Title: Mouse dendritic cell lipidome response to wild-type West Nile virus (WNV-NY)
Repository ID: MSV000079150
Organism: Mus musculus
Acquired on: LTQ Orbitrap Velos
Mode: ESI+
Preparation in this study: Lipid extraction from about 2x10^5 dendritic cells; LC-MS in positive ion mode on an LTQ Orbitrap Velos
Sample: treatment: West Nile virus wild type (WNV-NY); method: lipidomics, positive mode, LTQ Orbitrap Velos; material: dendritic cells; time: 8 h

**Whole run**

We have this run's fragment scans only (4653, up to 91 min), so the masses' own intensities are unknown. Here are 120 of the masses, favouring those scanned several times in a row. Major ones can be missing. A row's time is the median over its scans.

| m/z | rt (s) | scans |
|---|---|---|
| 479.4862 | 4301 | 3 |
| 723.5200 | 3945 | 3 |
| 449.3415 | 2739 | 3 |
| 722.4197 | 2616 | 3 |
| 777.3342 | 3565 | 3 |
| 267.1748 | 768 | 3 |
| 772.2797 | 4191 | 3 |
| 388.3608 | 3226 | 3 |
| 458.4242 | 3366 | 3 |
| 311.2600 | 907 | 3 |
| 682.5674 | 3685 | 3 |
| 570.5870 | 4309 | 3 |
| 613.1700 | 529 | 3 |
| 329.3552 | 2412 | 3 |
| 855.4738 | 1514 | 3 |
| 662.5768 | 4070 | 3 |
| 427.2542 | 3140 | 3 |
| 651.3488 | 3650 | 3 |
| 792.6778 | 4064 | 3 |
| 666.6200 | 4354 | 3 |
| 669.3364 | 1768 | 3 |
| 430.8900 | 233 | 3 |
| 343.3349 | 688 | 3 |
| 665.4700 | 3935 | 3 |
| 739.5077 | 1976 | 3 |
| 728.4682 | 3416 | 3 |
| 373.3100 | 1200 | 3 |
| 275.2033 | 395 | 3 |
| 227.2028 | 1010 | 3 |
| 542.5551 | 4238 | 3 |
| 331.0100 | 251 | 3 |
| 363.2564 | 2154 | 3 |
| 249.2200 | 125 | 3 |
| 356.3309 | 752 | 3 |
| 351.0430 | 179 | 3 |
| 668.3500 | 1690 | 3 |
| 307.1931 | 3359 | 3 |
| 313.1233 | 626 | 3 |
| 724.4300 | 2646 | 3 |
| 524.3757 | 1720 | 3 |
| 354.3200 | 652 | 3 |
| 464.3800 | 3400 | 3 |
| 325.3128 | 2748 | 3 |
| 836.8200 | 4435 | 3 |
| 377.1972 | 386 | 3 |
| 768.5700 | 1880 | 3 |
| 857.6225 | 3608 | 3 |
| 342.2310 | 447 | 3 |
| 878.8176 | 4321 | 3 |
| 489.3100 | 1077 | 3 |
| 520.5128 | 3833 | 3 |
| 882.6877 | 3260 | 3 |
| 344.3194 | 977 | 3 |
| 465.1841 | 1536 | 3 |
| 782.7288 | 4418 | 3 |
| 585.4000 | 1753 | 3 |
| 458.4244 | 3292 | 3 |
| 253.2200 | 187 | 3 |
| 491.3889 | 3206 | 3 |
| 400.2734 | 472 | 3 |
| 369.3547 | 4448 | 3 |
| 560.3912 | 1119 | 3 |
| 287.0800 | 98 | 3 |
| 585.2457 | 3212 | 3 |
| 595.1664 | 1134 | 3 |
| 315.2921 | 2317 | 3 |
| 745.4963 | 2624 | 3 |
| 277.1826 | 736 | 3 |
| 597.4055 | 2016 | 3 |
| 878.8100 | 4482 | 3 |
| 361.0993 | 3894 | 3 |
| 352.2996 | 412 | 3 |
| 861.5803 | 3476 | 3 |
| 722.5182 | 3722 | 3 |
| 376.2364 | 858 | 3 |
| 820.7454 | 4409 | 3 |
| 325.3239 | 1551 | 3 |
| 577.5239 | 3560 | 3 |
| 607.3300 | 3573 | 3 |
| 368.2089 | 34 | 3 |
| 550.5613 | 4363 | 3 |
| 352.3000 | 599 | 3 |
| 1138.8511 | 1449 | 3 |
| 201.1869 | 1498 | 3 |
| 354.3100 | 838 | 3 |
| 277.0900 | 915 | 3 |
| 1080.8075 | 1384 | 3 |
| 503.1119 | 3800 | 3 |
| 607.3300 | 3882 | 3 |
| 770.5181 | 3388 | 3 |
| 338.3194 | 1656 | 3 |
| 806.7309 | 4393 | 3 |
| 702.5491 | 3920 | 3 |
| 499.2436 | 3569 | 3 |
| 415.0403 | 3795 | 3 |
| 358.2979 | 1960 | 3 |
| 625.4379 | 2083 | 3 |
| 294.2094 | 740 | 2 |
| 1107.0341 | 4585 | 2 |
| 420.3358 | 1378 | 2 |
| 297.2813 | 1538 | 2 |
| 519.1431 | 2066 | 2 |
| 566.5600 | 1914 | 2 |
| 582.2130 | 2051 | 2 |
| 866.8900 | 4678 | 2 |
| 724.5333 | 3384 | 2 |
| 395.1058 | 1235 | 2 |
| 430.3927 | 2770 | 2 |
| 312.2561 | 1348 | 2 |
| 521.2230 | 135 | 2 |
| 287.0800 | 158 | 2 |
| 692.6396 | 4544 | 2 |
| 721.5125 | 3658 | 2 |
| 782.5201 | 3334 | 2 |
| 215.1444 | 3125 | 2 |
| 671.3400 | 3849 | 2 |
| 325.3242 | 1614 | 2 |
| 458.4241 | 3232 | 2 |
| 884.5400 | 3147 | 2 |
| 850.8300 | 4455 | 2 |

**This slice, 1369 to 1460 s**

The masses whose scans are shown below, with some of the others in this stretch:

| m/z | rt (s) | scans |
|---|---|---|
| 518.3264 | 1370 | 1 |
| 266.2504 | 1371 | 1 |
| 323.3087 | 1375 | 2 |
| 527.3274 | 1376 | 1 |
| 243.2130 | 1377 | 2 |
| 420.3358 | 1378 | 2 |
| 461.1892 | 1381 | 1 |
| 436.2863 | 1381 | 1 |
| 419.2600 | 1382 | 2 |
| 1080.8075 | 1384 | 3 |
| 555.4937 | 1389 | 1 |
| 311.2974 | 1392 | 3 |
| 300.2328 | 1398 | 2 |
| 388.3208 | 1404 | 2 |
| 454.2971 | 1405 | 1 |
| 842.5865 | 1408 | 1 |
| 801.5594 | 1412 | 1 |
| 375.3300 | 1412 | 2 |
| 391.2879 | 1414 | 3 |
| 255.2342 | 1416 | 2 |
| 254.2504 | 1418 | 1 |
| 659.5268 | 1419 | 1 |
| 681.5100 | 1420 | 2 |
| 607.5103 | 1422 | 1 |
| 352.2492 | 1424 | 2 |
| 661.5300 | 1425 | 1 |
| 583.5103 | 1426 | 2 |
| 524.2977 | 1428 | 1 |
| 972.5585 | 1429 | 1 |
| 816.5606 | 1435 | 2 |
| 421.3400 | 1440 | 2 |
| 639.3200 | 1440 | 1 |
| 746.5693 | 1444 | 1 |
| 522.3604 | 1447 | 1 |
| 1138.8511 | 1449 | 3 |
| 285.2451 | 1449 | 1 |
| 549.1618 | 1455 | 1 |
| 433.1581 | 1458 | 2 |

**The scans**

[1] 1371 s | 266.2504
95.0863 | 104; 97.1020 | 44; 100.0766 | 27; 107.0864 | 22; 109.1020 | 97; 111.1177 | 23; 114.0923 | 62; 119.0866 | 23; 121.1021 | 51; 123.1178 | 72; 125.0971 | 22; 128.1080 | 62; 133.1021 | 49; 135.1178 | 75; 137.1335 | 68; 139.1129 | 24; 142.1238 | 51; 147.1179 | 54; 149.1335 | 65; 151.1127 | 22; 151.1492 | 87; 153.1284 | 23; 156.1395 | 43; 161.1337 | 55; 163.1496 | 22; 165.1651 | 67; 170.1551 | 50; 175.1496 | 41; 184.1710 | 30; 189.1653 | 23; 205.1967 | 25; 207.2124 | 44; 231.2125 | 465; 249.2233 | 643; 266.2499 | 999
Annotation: Ion formula C17H32NO+; adduct and structure open.
Fragment ions:
  266.2499 = C17H32NO+ (precursor)
  249.2233 = C17H29O+ (NH3 lost)
  231.2125 = C17H27+ (H2O + NH3 lost)
  207.2124 = C15H27+ (C2H5NO lost)
  184.1710 = C11H22NO+ (C6H10 lost)
  170.1551 = C10H20NO+ (C7H12 lost)
  165.1651 = C12H21+
  156.1395 = C9H18NO+
  151.1492 = C11H19+
  149.1335 = C11H17+
  142.1238 = C8H16NO+
  137.1335 = C10H17+
  135.1178 = C10H15+
  133.1021 = C10H13+
  128.1080 = C7H14NO+
  123.1178 = C9H15+
  121.1021 = C9H13+
  114.0923 = C6H12NO+
  109.1020 = C8H13+
  100.0766 = C5H10NO+
  97.1020 = C7H13+
  95.0863 = C7H11+

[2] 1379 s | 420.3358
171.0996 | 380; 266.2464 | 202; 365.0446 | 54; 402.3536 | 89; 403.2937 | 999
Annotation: Tentative composition C22H46NO6+.

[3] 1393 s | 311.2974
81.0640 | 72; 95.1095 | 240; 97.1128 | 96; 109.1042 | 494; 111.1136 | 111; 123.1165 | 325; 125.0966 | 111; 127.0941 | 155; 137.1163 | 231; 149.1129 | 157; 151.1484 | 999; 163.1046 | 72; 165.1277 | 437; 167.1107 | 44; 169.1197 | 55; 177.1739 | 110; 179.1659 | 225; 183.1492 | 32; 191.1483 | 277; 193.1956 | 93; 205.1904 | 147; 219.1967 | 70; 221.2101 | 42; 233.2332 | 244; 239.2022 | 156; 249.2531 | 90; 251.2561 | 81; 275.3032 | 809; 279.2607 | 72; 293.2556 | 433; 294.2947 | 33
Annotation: Tentative composition C20H39O2+. Some main peaks are unassigned, so the spectrum may be mixed.

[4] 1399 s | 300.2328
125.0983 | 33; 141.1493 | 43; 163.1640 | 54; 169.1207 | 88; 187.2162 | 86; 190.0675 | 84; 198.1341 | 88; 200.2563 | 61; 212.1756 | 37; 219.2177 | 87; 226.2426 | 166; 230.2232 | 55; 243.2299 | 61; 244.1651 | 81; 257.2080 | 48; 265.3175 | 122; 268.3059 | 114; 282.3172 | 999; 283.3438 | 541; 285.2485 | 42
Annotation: Tentative composition C18H31NNaO+. Another ion of the same compound would help confirm this.

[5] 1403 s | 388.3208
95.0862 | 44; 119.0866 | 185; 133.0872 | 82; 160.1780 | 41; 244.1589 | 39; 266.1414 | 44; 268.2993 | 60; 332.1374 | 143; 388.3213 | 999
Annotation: By mass alone: 133.0872 C6H13O3+, 119.0866 C9H11+, 95.0862 C7H11+. Commonly read as 133.0872 (polyethylene glycol unit), though other structures fit.

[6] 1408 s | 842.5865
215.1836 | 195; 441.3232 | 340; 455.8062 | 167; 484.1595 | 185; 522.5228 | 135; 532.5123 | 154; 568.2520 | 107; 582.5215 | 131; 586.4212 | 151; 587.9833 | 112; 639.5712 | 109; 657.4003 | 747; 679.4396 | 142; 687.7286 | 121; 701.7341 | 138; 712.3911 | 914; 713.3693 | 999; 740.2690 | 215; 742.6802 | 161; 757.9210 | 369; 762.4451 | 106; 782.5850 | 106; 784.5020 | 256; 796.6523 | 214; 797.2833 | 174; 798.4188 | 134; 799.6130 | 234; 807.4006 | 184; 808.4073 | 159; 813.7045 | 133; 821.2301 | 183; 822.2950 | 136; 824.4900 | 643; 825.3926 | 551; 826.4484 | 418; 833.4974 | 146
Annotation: Tentative composition C50H76N5O6+. Another ion of the same compound would help confirm this. Some main peaks are unassigned, so the spectrum may be mixed.

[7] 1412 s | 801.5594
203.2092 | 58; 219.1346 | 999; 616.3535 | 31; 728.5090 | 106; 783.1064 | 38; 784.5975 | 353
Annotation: Tentative composition C48H73N4O6+. A better scan would help confirm this.

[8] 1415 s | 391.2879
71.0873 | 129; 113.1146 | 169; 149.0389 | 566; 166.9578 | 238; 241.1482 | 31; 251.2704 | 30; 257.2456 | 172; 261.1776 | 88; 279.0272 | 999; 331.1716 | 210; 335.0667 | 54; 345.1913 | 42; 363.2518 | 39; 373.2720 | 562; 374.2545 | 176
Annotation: Tentative composition C24H39O4+. Some main peaks are unassigned, so the spectrum may be mixed.

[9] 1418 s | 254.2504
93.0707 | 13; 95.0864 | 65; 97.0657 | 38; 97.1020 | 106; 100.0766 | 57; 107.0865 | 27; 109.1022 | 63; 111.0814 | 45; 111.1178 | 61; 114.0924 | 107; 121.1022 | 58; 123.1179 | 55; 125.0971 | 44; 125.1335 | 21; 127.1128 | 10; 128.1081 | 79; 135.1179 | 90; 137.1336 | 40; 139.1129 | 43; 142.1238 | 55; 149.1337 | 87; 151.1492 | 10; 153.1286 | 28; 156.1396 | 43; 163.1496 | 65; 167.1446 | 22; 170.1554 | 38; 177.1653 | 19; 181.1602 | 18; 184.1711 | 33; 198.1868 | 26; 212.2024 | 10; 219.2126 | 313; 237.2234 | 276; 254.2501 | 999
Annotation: Ion C16H32NO+, likely [M+H]+ of C16H31NO; structure open. Likely class: Fatty Acyls.
Fragment ions:
  254.2501 = C16H32NO+ (precursor)
  237.2234 = C16H29O+ (NH3 lost)
  219.2126 = C16H27+ (H2O + NH3 lost)
  198.1868 = C12H24NO+ (C4H8 lost)
  184.1711 = C11H22NO+ (C5H10 lost)
  181.1602 = C12H21O+ (C4H11N lost)
  177.1653 = C13H21+
  170.1554 = C10H20NO+ (C6H12 lost)
  167.1446 = C11H19O+ (C5H13N lost)
  156.1396 = C9H18NO+ (C7H14 lost)
  153.1286 = C10H17O+
  142.1238 = C8H16NO+
  139.1129 = C9H15O+
  137.1336 = C10H17+
  135.1179 = C10H15+
  128.1081 = C7H14NO+
  125.1335 = C9H17+
  125.0971 = C8H13O+
  123.1179 = C9H15+
  121.1022 = C9H13+
  114.0924 = C6H12NO+
  111.1178 = C8H15+
  111.0814 = C7H11O+
  109.1022 = C8H13+
  107.0865 = C8H11+
  100.0766 = C5H10NO+
  97.1020 = C7H13+
  97.0657 = C6H9O+
  95.0864 = C7H11+
  93.0707 = C7H9+

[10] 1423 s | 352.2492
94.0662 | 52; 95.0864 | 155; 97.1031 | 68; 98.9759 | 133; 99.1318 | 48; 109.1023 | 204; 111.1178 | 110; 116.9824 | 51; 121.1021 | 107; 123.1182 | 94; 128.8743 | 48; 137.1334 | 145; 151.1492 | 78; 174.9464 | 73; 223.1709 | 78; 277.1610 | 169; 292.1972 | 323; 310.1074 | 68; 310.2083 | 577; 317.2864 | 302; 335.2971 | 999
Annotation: By mass alone: 151.1492 C11H19+, 137.1334 C10H17+, 123.1182 C9H15+, 121.1021 C9H13+, 111.1178 C8H15+, 109.1023 C8H13+, 95.0864 C7H11+, 94.0662 C6H8N+.

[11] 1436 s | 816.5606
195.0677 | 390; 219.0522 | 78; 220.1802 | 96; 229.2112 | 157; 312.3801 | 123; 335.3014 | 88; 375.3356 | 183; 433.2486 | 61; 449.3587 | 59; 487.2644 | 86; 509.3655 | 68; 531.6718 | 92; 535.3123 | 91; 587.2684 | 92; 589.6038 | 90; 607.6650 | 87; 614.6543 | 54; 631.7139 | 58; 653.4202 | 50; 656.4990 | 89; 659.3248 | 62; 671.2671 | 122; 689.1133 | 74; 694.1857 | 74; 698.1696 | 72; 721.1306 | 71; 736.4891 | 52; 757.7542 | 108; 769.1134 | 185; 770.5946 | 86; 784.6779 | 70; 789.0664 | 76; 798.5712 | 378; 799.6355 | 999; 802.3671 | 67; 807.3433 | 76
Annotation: Tentative composition C47H79NO8P+. Some main peaks are unassigned, so the spectrum may be mixed.

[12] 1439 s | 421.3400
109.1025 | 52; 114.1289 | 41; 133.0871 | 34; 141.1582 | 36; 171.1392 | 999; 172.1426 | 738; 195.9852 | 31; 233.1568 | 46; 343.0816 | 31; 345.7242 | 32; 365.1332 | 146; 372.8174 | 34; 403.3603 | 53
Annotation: By mass alone: 171.1392 C10H19O2+, 109.1025 C8H13+.

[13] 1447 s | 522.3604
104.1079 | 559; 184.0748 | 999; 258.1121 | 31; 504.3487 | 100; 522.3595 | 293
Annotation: Lipid: LPC 18:1 (C26H52NO7P, [M+H]+).
Fragment ions:
  522.3595 = C26H53NO7P+ (precursor)
  504.3487 = C26H51NO6P+ (H2O lost)
  184.0748 = C5H15NO4P+
  104.1079 = C5H14NO+

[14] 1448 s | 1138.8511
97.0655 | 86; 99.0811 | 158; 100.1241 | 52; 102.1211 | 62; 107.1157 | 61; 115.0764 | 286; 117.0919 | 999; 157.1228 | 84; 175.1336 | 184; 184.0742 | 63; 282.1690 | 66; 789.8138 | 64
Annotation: Tentatively CC(O)COC(C)COC(C)COC(C)COC(C)COC(C)COC(C)COC(C)COC(C)COC(C)COC(C)COC(C)COC(C)COC(C)COC(C)COC(C)COC(C)COC(C)COC(C)CO (C57H116O20, [M+NH4]+).
Structure candidates for C57H116O20 [M+NH4]+, most likely first:
  CC(O)COC(C)COC(C)COC(C)COC(C)COC(C)COC(C)COC(C)COC(C)COC(C)COC(C)COC(C)COC(C)COC(C)COC(C)COC(C)COC(C)COC(C)COC(C)CO, p=0.58
  not listed, p=0.42
Fragment ions:
  175.1336 = C9H19O3+
  157.1228 = C9H17O2+
  117.0919 = C6H13O2+
  115.0764 = C6H11O2+
  99.0811 = C6H11O+
  97.0655 = C6H9O+

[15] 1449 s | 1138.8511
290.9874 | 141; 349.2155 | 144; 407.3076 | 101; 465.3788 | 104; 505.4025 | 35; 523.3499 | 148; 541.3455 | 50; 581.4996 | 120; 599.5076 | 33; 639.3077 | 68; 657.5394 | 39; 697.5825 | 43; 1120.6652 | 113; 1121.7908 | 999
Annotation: Tentative composition C57H120NO20+. A better scan would help confirm this.

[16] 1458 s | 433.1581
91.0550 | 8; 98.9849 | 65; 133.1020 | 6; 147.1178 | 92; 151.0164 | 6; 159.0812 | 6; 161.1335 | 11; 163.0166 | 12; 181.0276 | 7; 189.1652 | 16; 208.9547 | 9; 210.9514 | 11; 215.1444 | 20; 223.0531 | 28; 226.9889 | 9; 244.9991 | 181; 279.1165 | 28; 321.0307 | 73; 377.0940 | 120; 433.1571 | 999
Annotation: Formula candidates: C19H31O7P2+ 0.59. Top candidate: [M+H]+ of C19H30O7P2. Under C19H31O7P2+: assigned product ions: 377.0940 C15H23O7P2+, 321.0307 C11H15O7P2+, 279.1165 C15H20O3P+, 244.9991 C5H11O7P2+, 226.9889 C5H9O6P2+, 223.0531 C11H12O3P+, 215.1444 C15H19O+, 189.1652 C14H21+, 163.0166 C5H8O4P+, 161.1335 C12H17+, 147.1178 C11H15+, 98.9849 H4O4P+, 91.0550 C7H7+. Precursor loses C4H8 to 377.0940.

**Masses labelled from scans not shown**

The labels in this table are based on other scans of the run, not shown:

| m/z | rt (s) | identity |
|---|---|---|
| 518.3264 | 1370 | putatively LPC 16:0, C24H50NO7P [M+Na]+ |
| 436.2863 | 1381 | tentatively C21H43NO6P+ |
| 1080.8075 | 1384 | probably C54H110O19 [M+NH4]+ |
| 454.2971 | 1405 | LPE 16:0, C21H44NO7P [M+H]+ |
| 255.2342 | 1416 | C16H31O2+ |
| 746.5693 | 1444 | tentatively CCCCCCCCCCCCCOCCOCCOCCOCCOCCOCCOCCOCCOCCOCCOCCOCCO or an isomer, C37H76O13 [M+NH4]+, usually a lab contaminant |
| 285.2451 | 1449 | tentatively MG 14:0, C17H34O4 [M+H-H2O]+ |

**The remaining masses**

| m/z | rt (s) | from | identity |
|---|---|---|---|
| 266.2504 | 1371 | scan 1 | C17H32NO+ |
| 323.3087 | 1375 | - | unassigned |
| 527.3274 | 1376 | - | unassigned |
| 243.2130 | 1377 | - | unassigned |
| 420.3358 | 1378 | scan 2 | tentatively C22H46NO6+ |
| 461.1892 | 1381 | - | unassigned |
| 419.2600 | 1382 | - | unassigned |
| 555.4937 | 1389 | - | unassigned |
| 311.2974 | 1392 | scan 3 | tentatively C20H39O2+ (the spectrum may be mixed) |
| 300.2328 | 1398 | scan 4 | tentatively C18H31NNaO+ |
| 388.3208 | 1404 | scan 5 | unassigned |
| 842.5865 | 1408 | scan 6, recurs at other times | tentatively C50H76N5O6+ (the spectrum may be mixed) (perhaps background, or a peak's tail) |
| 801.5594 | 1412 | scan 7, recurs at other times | tentatively C48H73N4O6+ (perhaps background, or a peak's tail) |
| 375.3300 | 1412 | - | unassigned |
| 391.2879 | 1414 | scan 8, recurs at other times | tentatively C24H39O4+ (the spectrum may be mixed) (perhaps background, or a peak's tail) |
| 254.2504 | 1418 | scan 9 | probably C16H31NO [M+H]+ |
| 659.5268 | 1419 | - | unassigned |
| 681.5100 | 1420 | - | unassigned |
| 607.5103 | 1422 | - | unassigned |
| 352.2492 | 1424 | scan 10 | unassigned |
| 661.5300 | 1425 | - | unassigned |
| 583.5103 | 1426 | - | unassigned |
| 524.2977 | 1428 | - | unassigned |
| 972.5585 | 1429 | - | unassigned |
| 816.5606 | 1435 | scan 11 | tentatively C47H79NO8P+ (the spectrum may be mixed) |
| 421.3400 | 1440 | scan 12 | unassigned |
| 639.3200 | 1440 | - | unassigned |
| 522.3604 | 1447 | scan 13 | LPC 18:1, C26H52NO7P [M+H]+ |
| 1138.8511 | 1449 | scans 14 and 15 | tentatively CC(O)COC(C)COC(C)COC(C)COC(C)COC(C)COC(C)COC(C)COC(C)COC(C)COC(C)COC(C)COC(C)COC(C)COC(C)COC(C)COC(C)COC(C)COC(C)CO, C57H116O20 [M+NH4]+, usually a lab contaminant |
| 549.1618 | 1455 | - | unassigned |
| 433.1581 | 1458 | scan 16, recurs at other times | unassigned (perhaps background, or a peak's tail) |